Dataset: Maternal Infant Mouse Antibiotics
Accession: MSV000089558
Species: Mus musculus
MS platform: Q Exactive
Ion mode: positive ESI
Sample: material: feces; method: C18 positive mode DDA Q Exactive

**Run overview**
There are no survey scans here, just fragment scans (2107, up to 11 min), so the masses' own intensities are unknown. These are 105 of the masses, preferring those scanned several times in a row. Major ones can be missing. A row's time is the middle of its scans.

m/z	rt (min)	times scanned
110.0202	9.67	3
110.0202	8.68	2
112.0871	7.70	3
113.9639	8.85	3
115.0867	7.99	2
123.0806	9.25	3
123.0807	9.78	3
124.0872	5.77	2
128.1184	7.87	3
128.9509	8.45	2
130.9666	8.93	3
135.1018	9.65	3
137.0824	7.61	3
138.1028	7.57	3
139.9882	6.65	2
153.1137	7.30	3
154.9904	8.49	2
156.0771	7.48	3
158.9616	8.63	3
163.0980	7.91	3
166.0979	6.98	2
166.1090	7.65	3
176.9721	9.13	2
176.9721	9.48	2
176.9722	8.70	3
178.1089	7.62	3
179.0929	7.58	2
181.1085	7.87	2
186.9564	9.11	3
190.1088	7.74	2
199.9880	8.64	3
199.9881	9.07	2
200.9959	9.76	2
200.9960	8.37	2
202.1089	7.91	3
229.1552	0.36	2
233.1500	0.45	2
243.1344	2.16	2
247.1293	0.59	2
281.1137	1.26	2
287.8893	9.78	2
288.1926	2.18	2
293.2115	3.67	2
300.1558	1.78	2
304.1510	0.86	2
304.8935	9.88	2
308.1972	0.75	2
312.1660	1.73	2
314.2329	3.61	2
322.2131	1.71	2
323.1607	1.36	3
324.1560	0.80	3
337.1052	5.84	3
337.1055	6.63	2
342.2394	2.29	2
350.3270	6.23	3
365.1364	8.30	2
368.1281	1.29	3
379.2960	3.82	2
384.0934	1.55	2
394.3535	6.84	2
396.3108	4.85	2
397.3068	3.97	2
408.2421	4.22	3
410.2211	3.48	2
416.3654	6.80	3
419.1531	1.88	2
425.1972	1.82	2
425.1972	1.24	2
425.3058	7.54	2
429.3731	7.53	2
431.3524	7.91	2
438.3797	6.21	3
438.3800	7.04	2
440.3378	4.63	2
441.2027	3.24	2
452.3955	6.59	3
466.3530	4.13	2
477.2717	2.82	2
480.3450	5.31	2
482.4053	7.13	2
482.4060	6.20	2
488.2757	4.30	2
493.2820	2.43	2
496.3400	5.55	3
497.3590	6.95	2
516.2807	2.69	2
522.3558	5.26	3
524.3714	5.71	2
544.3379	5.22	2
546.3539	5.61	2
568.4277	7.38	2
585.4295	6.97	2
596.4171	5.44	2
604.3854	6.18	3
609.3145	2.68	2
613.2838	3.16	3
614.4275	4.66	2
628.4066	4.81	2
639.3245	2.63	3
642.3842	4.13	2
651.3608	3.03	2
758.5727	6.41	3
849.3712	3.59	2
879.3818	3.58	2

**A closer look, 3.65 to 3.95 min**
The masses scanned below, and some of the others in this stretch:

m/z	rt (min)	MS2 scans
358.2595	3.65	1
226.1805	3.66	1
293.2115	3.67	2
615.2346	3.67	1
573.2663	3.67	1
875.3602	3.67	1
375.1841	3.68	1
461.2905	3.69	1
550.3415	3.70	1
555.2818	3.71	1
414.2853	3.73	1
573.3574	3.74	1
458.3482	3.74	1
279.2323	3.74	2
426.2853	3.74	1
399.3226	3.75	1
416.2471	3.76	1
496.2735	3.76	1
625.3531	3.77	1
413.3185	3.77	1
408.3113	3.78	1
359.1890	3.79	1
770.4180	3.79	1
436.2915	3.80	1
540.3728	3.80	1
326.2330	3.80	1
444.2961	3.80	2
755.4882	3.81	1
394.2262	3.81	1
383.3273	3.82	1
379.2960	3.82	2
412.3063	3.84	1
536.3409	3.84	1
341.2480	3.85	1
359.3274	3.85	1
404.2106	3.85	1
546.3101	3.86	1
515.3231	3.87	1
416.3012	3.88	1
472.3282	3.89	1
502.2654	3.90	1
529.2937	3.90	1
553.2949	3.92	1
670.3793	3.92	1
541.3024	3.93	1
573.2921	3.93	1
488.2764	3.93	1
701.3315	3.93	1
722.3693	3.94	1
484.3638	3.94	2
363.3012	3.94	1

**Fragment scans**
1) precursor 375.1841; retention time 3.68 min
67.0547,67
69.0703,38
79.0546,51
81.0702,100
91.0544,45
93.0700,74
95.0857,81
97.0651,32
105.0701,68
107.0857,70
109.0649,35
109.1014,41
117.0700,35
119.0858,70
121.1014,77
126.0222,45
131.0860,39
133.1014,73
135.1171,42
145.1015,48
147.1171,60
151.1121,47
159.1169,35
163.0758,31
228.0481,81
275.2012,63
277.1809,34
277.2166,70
Tentative composition C18H31O6S+. This ion alone may not settle the call. Confidence 0.60.
Peak assignments:
m/z 67.0547 C5H7+
m/z 69.0703 C5H9+
m/z 79.0546 C6H7+
m/z 81.0702 C6H9+
m/z 91.0544 C7H7+
m/z 93.0700 C7H9+
m/z 95.0857 C7H11+
m/z 97.0651 C6H9O+
m/z 105.0701 C8H9+
m/z 107.0857 C8H11+
m/z 109.0649 C7H9O+
m/z 109.1014 C8H13+
m/z 117.0700 C9H9+
m/z 119.0858 C9H11+
m/z 121.1014 C9H13+
m/z 131.0860 C10H11+
m/z 133.1014 C10H13+
m/z 135.1171 C10H15+
m/z 145.1015 C11H13+
m/z 147.1171 C11H15+
m/z 151.1121 C10H15O+
m/z 159.1169 C12H15+
m/z 163.0758 C10H11O2+
m/z 275.2012 C18H27O2+
m/z 277.1809 C17H25O3+
m/z 277.2166 C18H29O2+ (loss of H2O4S)

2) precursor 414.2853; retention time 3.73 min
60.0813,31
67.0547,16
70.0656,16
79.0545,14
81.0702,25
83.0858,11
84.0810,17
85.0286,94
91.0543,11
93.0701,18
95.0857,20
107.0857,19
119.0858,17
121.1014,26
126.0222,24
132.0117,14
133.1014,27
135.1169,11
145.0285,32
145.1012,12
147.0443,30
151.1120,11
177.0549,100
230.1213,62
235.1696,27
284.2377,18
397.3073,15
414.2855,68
[M+H]+ of CAR 15:2;O2, C22H39NO6 (rule-based lipid annotation).
Peak assignments:
m/z 60.0813 C3H10N+
m/z 67.0547 C5H7+
m/z 70.0656 C4H8N+
m/z 79.0545 C6H7+
m/z 81.0702 C6H9+
m/z 83.0858 C6H11+
m/z 84.0810 C5H10N+
m/z 85.0286 C4H5O2+
m/z 91.0543 C7H7+
m/z 93.0701 C7H9+
m/z 95.0857 C7H11+
m/z 107.0857 C8H11+
m/z 119.0858 C9H11+
m/z 121.1014 C9H13+
m/z 133.1014 C10H13+
m/z 135.1169 C10H15+
m/z 145.0285 C9H5O2+
m/z 145.1012 C11H13+
m/z 147.0443 C9H7O2+
m/z 151.1120 C10H15O+
m/z 177.0549 C10H9O3+
m/z 235.1696 C15H23O2+
m/z 284.2377 C20H30N+
m/z 414.2855 C22H40NO6+ precursor

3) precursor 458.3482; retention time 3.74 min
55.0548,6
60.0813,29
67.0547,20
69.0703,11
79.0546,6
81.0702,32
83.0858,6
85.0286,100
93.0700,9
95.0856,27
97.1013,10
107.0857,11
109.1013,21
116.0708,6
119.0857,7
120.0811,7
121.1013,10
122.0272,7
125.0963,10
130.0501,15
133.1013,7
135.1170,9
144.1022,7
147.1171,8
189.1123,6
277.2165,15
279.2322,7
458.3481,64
CAR 18:1;O2, C25H47NO6, [M+H]+; acylcarnitine by its class-specific fragments.
Peak assignments:
m/z 55.0548 C4H7+
m/z 60.0813 C3H10N+
m/z 67.0547 C5H7+
m/z 69.0703 C5H9+
m/z 79.0546 C6H7+
m/z 81.0702 C6H9+
m/z 83.0858 C6H11+
m/z 85.0286 C4H5O2+
m/z 93.0700 C7H9+
m/z 95.0856 C7H11+
m/z 97.1013 C7H13+
m/z 107.0857 C8H11+
m/z 109.1013 C8H13+
m/z 116.0708 C5H10NO2+
m/z 119.0857 C9H11+
m/z 120.0811 C8H10N+
m/z 121.1013 C9H13+
m/z 125.0963 C8H13O+
m/z 130.0501 C5H8NO3+
m/z 133.1013 C10H13+
m/z 135.1170 C10H15+
m/z 144.1022 C7H14NO2+
m/z 147.1171 C11H15+
m/z 189.1123 C9H17O4+
m/z 279.2322 C18H31O2+
m/z 458.3481 C25H48NO6+ precursor

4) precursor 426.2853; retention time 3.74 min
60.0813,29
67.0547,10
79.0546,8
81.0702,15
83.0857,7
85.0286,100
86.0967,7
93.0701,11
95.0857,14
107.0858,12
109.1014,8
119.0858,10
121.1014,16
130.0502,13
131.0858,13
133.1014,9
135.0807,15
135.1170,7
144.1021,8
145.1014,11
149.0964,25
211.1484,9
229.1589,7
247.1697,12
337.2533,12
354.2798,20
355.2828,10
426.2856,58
acylcarnitine; CAR 16:3;O2; C23H39NO6; [M+H]+.
Peak assignments:
m/z 60.0813 C3H10N+
m/z 67.0547 C5H7+
m/z 79.0546 C6H7+
m/z 81.0702 C6H9+
m/z 83.0857 C6H11+
m/z 85.0286 C4H5O2+
m/z 86.0967 C5H12N+
m/z 93.0701 C7H9+
m/z 95.0857 C7H11+
m/z 107.0858 C8H11+
m/z 109.1014 C8H13+
m/z 119.0858 C9H11+
m/z 121.1014 C9H13+
m/z 130.0502 C5H8NO3+
m/z 131.0858 C10H11+
m/z 133.1014 C10H13+
m/z 135.0807 C9H11O+
m/z 135.1170 C10H15+
m/z 144.1021 C7H14NO2+
m/z 145.1014 C11H13+
m/z 149.0964 C10H13O+
m/z 211.1484 C16H19+
m/z 229.1589 C16H21O+
m/z 247.1697 C16H23O2+
m/z 426.2856 C23H40NO6+ precursor

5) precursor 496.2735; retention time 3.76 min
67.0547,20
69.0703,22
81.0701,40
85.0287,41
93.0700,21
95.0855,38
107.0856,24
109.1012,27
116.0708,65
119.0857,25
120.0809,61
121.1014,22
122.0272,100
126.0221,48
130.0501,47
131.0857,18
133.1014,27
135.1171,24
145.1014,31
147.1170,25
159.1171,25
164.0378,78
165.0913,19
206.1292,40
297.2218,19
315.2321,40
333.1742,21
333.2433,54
Tentative composition C26H42NO6S+. Confidence 0.80.
Peak assignments:
m/z 67.0547 C5H7+
m/z 69.0703 C5H9+
m/z 81.0701 C6H9+
m/z 85.0287 C4H5O2+
m/z 93.0700 C7H9+
m/z 95.0855 C7H11+
m/z 107.0856 C8H11+
m/z 109.1012 C8H13+
m/z 116.0708 C5H10NO2+
m/z 119.0857 C9H11+
m/z 120.0809 C8H10N+
m/z 121.1014 C9H13+
m/z 122.0272 C3H8NO2S+
m/z 126.0221 C2H8NO3S+
m/z 130.0501 C5H8NO3+
m/z 131.0857 C10H11+
m/z 133.1014 C10H13+
m/z 135.1171 C10H15+
m/z 145.1014 C11H13+
m/z 147.1170 C11H15+
m/z 159.1171 C12H15+
m/z 164.0378 C5H10NO3S+
m/z 165.0913 C10H13O2+
m/z 297.2218 C21H29O+
m/z 315.2321 C21H31O2+
m/z 333.1742 C16H29O5S+
m/z 333.2433 C21H33O3+

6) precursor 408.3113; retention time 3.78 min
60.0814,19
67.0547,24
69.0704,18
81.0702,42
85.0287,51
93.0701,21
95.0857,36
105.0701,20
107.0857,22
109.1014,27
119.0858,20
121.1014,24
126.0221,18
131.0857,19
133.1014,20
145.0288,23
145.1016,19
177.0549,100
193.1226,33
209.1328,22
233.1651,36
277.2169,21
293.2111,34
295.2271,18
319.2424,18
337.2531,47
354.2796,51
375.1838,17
Tentative composition C24H42NO4+. Confidence 0.53.
Ranked candidates:
CC(CCC(N)=O)C1CCC2C3C(O)CC4CC(O)CCC4(C)C3CC(O)C12C as [M+H]+ (11%)
Apocholic acid, CC(CCC(=O)O)C1CCC2=C3CCC4CC(O)CCC4(C)C3CC(O)C21C as [M+NH4]+ (8%)
other (81%)
Peak assignments:
m/z 60.0814 C3H10N+
m/z 67.0547 C5H7+
m/z 69.0704 C5H9+
m/z 81.0702 C6H9+
m/z 85.0287 C4H5O2+
m/z 93.0701 C7H9+
m/z 95.0857 C7H11+
m/z 105.0701 C8H9+
m/z 107.0857 C8H11+
m/z 109.1014 C8H13+
m/z 119.0858 C9H11+
m/z 121.1014 C9H13+
m/z 131.0857 C10H11+
m/z 133.1014 C10H13+
m/z 145.0288 C9H5O2+
m/z 145.1016 C11H13+
m/z 177.0549 C10H9O3+
m/z 193.1226 C12H17O2+
m/z 209.1328 C16H17+
m/z 277.2169 C18H29O2+
m/z 293.2111 C18H29O3+
m/z 295.2271 C18H31O3+
m/z 319.2424 C24H31+
m/z 337.2531 C24H33O+
m/z 354.2796 C24H36NO+ (loss of 3 H2O)

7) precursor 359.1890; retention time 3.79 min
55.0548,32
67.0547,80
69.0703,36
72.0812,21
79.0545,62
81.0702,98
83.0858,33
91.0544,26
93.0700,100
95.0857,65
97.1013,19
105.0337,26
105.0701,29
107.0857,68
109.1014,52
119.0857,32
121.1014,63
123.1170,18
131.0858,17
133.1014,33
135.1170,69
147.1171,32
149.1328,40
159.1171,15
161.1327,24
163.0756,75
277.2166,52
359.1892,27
Formula candidates: C21H28ClN2O+, score 0.21. Small ions: 161.1327 C12H17+, 159.1171 C12H15+, 149.1328 C11H17+, 147.1171 C11H15+, 135.1170 C10H15+, 133.1014 C10H13+, 131.0858 C10H11+, 123.1170 C9H15+, 121.1014 C9H13+, 119.0857 C9H11+, 109.1014 C8H13+, 107.0857 C8H11+, 105.0701 C8H9+, 97.1013 C7H13+, 95.0857 C7H11+, 93.0700 C7H9+, 91.0544 C7H7+, 83.0858 C6H11+, 81.0702 C6H9+, 79.0545 C6H7+, 72.0812 C4H10N+, 69.0703 C5H9+, 67.0547 C5H7+, 55.0548 C4H7+.

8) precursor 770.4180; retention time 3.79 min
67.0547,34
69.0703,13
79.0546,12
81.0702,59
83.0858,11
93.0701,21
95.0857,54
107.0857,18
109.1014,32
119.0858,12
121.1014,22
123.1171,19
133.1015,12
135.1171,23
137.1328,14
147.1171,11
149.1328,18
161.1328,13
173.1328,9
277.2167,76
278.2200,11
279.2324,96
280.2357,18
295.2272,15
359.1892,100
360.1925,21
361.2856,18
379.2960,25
Small ions: 173.1328 C13H17+, 161.1328 C12H17+, 149.1328 C11H17+, 147.1171 C11H15+, 137.1328 C10H17+, 135.1171 C10H15+, 133.1015 C10H13+, 123.1171 C9H15+, 121.1014 C9H13+, 119.0858 C9H11+, 109.1014 C8H13+, 107.0857 C8H11+, 95.0857 C7H11+, 93.0701 C7H9+, 83.0858 C6H11+, 81.0702 C6H9+, 79.0546 C6H7+, 69.0703 C5H9+, 67.0547 C5H7+.

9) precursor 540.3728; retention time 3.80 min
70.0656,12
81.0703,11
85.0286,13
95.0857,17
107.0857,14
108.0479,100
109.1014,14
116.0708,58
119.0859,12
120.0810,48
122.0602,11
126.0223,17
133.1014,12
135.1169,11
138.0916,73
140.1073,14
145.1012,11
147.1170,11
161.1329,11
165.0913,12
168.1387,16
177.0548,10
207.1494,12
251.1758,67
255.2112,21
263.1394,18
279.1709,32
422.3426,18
Small ions: 168.1387 C10H18NO+, 165.0913 C10H13O2+, 161.1329 C12H17+, 147.1170 C11H15+, 145.1012 C11H13+, 140.1073 C8H14NO+, 138.0916 C8H12NO+, 135.1169 C10H15+, 133.1014 C10H13+, 122.0602 C7H8NO+, 120.0810 C8H10N+, 119.0859 C9H11+, 116.0708 C5H10NO2+, 109.1014 C8H13+, 107.0857 C8H11+, 95.0857 C7H11+, 85.0286 C4H5O2+, 81.0703 C6H9+, 70.0656 C4H8N+.

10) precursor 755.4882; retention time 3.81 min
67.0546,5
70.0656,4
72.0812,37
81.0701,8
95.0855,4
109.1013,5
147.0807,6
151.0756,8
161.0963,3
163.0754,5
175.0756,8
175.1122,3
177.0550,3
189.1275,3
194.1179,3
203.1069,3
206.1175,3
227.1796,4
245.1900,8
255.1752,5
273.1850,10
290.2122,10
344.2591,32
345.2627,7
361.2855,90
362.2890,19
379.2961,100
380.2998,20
Small ions: 151.0756 C9H11O2+, 109.1013 C8H13+, 81.0701 C6H9+, 72.0812 C4H10N+.

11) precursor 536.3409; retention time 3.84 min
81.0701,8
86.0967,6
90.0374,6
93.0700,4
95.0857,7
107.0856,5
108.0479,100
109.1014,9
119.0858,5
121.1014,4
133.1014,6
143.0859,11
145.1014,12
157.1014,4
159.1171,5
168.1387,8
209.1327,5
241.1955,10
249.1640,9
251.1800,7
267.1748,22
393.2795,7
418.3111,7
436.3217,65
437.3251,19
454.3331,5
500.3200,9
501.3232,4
Tentative composition C24H51NNaO10+. This ion alone may not settle the call. Much of the strong signal is not assigned to this ion.

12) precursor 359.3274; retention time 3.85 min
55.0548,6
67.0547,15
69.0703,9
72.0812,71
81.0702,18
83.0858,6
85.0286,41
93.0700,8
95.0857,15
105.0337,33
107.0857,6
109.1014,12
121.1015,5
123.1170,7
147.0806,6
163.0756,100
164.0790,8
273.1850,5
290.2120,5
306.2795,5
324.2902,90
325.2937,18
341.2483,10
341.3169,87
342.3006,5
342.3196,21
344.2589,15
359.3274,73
C20H43N2O3+; most likely C20H42N2O3 as [M+H]+. No structure assigned. Confidence 0.85.
Ranked candidates for C20H42N2O3 [M+H]+:
NCCCCNC(=O)CCCCCCCCC(O)CCCCCCO (in silico) (6%)
NCCCCNC(=O)CCCCCCCC(O)CCCCCCCO (in silico) (5%)
other (89%)
Peak assignments:
m/z 55.0548 C4H7+
m/z 67.0547 C5H7+
m/z 69.0703 C5H9+
m/z 72.0812 C4H10N+
m/z 81.0702 C6H9+
m/z 83.0858 C6H11+
m/z 85.0286 C4H5O2+
m/z 93.0700 C7H9+
m/z 95.0857 C7H11+
m/z 105.0337 C7H5O+
m/z 107.0857 C8H11+
m/z 109.1014 C8H13+
m/z 121.1015 C9H13+
m/z 123.1170 C9H15+
m/z 147.0806 C10H11O+
m/z 306.2795 C20H36NO+ (loss of 2 H2O + NH3)
m/z 324.2902 C20H38NO2+ (loss of H2O + NH3)
m/z 341.3169 C20H41N2O2+ (loss of H2O)
m/z 342.3006 C20H40NO3+ (loss of NH3)
m/z 359.3274 C20H43N2O3+ precursor

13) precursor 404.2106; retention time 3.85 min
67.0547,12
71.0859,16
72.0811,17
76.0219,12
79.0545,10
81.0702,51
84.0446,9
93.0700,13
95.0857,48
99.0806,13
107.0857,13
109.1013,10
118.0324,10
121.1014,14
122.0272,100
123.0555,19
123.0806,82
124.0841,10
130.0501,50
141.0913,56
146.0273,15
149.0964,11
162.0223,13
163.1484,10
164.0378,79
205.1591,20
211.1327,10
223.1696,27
C19H34NO6S+; most likely C19H33NO6S as [M+H]+. No structure assigned. Confidence 0.83. Class: Carboxylic acids and derivatives.
Peak assignments:
m/z 67.0547 C5H7+
m/z 71.0859 C5H11+
m/z 72.0811 C4H10N+
m/z 76.0219 C2H6NS+
m/z 79.0545 C6H7+
m/z 81.0702 C6H9+
m/z 84.0446 C4H6NO+
m/z 93.0700 C7H9+
m/z 95.0857 C7H11+
m/z 99.0806 C6H11O+
m/z 107.0857 C8H11+
m/z 109.1013 C8H13+
m/z 118.0324 C4H8NOS+
m/z 121.1014 C9H13+
m/z 122.0272 C3H8NO2S+
m/z 123.0806 C8H11O+
m/z 130.0501 C5H8NO3+
m/z 141.0913 C8H13O2+
m/z 146.0273 C5H8NO2S+
m/z 149.0964 C10H13O+
m/z 162.0223 C5H8NO3S+
m/z 163.1484 C12H19+
m/z 164.0378 C5H10NO3S+
m/z 205.1591 C14H21O+
m/z 211.1327 C12H19O3+
m/z 223.1696 C14H23O2+

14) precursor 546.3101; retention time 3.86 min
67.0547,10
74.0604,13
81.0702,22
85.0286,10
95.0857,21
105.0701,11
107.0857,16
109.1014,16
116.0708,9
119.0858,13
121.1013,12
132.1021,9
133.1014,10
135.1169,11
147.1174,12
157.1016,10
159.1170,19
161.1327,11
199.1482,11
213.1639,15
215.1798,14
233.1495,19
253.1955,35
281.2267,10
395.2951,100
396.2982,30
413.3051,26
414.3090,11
C27H48NO8S+; most likely C27H44O8S as [M+NH4]+. No structure assigned. Confidence 0.79. Class: Steroids and steroid derivatives.
Peak assignments:
m/z 67.0547 C5H7+
m/z 81.0702 C6H9+
m/z 85.0286 C4H5O2+
m/z 95.0857 C7H11+
m/z 105.0701 C8H9+
m/z 107.0857 C8H11+
m/z 109.1014 C8H13+
m/z 119.0858 C9H11+
m/z 121.1013 C9H13+
m/z 133.1014 C10H13+
m/z 135.1169 C10H15+
m/z 147.1174 C11H15+
m/z 157.1016 C12H13+
m/z 159.1170 C12H15+
m/z 161.1327 C12H17+
m/z 199.1482 C15H19+
m/z 213.1639 C16H21+
m/z 215.1798 C16H23+
m/z 253.1955 C19H25+
m/z 281.2267 C21H29+

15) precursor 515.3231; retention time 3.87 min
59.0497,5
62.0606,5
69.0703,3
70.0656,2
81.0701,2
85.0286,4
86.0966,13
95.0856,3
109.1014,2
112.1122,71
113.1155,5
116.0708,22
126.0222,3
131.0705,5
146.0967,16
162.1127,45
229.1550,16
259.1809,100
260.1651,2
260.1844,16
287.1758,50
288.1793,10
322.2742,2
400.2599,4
C28H43N4O5+; most likely C28H42N4O5 as [M+H]+. No structure assigned. Confidence 0.82.
Peak assignments:
m/z 59.0497 C3H7O+
m/z 62.0606 C2H8NO+
m/z 85.0286 C4H5O2+
m/z 86.0966 C5H12N+
m/z 112.1122 C7H14N+
m/z 116.0708 C5H10NO2+
m/z 131.0705 C6H11O3+
m/z 146.0967 C10H12N+
m/z 162.1127 C7H16NO3+
m/z 229.1550 C11H21N2O3+
m/z 259.1809 C16H23N2O+
m/z 287.1758 C17H23N2O2+

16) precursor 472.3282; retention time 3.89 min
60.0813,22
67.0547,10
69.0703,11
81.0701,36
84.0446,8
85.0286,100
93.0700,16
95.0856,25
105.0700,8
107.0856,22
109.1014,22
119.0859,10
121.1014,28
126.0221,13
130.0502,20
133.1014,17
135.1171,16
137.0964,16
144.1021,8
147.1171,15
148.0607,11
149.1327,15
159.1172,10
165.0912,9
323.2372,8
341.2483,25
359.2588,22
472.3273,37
C25H46NO7+; most likely C25H45NO7 as [M+H]+. No structure assigned. Confidence 0.94. Class: Fatty Acyls.
Peak assignments:
m/z 60.0813 C3H10N+
m/z 67.0547 C5H7+
m/z 69.0703 C5H9+
m/z 81.0701 C6H9+
m/z 84.0446 C4H6NO+
m/z 85.0286 C4H5O2+
m/z 93.0700 C7H9+
m/z 95.0856 C7H11+
m/z 105.0700 C8H9+
m/z 107.0856 C8H11+
m/z 109.1014 C8H13+
m/z 119.0859 C9H11+
m/z 121.1014 C9H13+
m/z 130.0502 C5H8NO3+
m/z 133.1014 C10H13+
m/z 135.1171 C10H15+
m/z 137.0964 C9H13O+
m/z 144.1021 C7H14NO2+
m/z 147.1171 C11H15+
m/z 148.0607 C5H10NO4+
m/z 149.1327 C11H17+
m/z 159.1172 C12H15+
m/z 165.0912 C10H13O2+
m/z 323.2372 C23H31O+
m/z 341.2483 C23H33O2+
m/z 359.2588 C23H35O3+
m/z 472.3273 C25H46NO7+ precursor

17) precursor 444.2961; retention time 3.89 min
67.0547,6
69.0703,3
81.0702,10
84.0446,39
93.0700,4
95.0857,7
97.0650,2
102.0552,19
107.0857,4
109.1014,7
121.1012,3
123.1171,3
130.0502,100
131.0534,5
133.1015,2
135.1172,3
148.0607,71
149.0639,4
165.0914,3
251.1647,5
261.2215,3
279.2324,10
Tentatively 2-(17-carboxyheptadecanoylamino)pentanedioic acid, O=C(O)CCCCCCCCCCCCCCCCC(=O)NC(CCC(=O)O)C(=O)O or a related isomer (C23H41NO7, [M+H]+). Confidence 0.52. Class: Carboxylic acids and derivatives.
Ranked candidates for C23H41NO7 [M+H]+:
2-(17-carboxyheptadecanoylamino)pentanedioic acid, O=C(O)CCCCCCCCCCCCCCCCC(=O)NC(CCC(=O)O)C(=O)O (17%)
O=C(O)CCC(NC(=O)CCCCCCCC1OC1CCCCCCCCO)C(=O)O (in silico) (5%)
CCCCCCC(O)CC1OC1CCCCCCCC(=O)NC(CCC(=O)O)C(=O)O (in silico) (4%)
other (74%)
Peak assignments:
m/z 67.0547 C5H7+
m/z 81.0702 C6H9+
m/z 84.0446 C4H6NO+
m/z 95.0857 C7H11+
m/z 102.0552 C4H8NO2+
m/z 107.0857 C8H11+
m/z 109.1014 C8H13+
m/z 130.0502 C5H8NO3+
m/z 148.0607 C5H10NO4+
m/z 251.1647 C15H23O3+
m/z 279.2324 C18H31O2+

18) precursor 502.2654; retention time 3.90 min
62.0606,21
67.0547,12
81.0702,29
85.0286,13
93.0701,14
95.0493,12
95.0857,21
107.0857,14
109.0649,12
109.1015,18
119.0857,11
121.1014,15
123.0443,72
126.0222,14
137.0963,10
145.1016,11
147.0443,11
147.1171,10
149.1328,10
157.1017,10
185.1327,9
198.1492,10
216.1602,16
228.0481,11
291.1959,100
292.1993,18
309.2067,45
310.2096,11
Tentative composition C24H40NO10+. Confidence 0.53.
Peak assignments:
m/z 67.0547 C5H7+
m/z 81.0702 C6H9+
m/z 85.0286 C4H5O2+
m/z 93.0701 C7H9+
m/z 95.0493 C6H7O+
m/z 95.0857 C7H11+
m/z 107.0857 C8H11+
m/z 109.0649 C7H9O+
m/z 109.1015 C8H13+
m/z 119.0857 C9H11+
m/z 121.1014 C9H13+
m/z 123.0443 C7H7O2+
m/z 137.0963 C9H13O+
m/z 145.1016 C11H13+
m/z 147.0443 C9H7O2+
m/z 147.1171 C11H15+
m/z 149.1328 C11H17+
m/z 157.1017 C12H13+
m/z 185.1327 C14H17+
m/z 198.1492 C11H20NO2+
m/z 216.1602 C11H22NO3+
m/z 291.1959 C18H27O3+
m/z 309.2067 C18H29O4+

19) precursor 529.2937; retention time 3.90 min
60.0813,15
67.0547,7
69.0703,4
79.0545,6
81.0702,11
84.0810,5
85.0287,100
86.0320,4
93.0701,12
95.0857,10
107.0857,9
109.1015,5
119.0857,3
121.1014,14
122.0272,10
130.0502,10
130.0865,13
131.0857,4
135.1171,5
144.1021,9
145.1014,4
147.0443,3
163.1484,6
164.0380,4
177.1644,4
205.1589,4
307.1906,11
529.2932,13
Formula candidates: C26H45N2O7S+, score 0.09. Small ions: 163.1484 C12H19+, 144.1021 C7H14NO2+, 130.0865 C6H12NO2+, 130.0502 C5H8NO3+, 121.1014 C9H13+, 109.1015 C8H13+, 107.0857 C8H11+, 95.0857 C7H11+, 93.0701 C7H9+, 85.0287 C4H5O2+, 84.0810 C5H10N+, 81.0702 C6H9+, 79.0545 C6H7+, 67.0547 C5H7+, 60.0813 C3H10N+.

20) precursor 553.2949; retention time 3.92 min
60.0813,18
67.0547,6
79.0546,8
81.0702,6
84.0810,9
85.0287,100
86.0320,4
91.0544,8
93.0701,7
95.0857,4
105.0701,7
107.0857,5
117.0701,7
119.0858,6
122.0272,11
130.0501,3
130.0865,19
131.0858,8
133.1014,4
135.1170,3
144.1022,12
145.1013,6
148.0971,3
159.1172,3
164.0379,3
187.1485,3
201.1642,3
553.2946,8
Formula candidates: C28H45N2O7S+, score 0.59. Assuming C28H45N2O7S+: fragment formulas: 145.1013 C11H13+, 144.1022 C7H14NO2+, 133.1014 C10H13+, 131.0858 C10H11+, 130.0865 C6H12NO2+, 122.0272 C3H8NO2S+, 119.0858 C9H11+, 117.0701 C9H9+, 107.0857 C8H11+, 105.0701 C8H9+, 95.0857 C7H11+, 93.0701 C7H9+, 91.0544 C7H7+, 85.0287 C4H5O2+, 84.0810 C5H10N+, 81.0702 C6H9+, 79.0546 C6H7+, 67.0547 C5H7+, 60.0813 C3H10N+.

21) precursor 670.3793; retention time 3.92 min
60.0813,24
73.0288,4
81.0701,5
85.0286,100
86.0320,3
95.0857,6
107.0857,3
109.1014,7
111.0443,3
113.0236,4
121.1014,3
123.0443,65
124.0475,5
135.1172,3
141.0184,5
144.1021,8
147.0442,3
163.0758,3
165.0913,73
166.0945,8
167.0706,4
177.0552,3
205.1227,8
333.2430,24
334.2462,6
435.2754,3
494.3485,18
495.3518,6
Neutral losses: C6H8O6 to 494.3485. Small ions: 165.0913 C10H13O2+, 144.1021 C7H14NO2+, 141.0184 C6H5O4+, 123.0443 C7H7O2+, 109.1014 C8H13+, 95.0857 C7H11+, 85.0286 C4H5O2+, 60.0813 C3H10N+.

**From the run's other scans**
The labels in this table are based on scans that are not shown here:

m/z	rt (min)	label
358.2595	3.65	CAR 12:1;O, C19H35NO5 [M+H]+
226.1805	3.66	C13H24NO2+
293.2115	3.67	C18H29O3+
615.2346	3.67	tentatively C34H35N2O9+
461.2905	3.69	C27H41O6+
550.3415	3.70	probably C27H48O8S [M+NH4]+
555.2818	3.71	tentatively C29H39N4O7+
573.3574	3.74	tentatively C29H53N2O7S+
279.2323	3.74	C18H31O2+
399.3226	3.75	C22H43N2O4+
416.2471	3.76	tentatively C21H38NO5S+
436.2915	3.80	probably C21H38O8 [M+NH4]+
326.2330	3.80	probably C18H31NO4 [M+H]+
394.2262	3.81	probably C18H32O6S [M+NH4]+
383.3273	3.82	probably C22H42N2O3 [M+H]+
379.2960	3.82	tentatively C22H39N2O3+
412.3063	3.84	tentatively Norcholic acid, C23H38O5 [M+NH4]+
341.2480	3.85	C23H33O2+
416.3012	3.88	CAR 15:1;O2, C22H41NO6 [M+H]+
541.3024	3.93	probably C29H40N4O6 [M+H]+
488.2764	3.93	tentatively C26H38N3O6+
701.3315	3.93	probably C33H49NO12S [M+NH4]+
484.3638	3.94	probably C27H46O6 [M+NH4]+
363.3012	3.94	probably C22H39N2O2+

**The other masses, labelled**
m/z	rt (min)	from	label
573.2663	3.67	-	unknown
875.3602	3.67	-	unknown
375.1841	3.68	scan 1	tentatively C18H31O6S+
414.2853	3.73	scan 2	CAR 15:2;O2, C22H39NO6 [M+H]+
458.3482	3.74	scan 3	CAR 18:1;O2, C25H47NO6 [M+H]+
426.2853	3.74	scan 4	CAR 16:3;O2, C23H39NO6 [M+H]+
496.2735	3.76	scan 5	tentatively C26H42NO6S+
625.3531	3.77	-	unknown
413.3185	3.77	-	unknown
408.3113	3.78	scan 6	tentatively C24H42NO4+
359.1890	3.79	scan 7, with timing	probably [M+H-H2O]+ of the molecule that gives 394.2262 (C18H32O6S)
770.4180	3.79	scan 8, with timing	probably [2M+NH4]+ of the molecule that gives 394.2262 (C18H32O6S)
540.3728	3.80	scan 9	unknown
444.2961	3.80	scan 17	tentatively 2-(17-carboxyheptadecanoylamino)pentanedioic acid or an isomer, C23H41NO7 [M+H]+
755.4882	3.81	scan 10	unknown
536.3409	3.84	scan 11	tentatively C24H51NNaO10+ (the spectrum may be mixed)
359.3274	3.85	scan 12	probably C20H42N2O3 [M+H]+
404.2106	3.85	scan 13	probably C19H33NO6S [M+H]+
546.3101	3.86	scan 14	probably C27H44O8S [M+NH4]+
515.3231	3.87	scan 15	probably C28H42N4O5 [M+H]+
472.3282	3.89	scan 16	probably C25H45NO7 [M+H]+
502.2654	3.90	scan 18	tentatively C24H40NO10+
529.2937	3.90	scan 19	unknown
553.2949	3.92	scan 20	unknown
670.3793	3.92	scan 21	unknown
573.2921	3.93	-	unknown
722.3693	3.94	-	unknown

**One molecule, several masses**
- At 3.81 min, 3 masses probably come from one molecule, C18H32O6S: 394.2262 [M+NH4]+, 359.1890 [M+H-H2O]+ and 770.4180 [2M+NH4]+.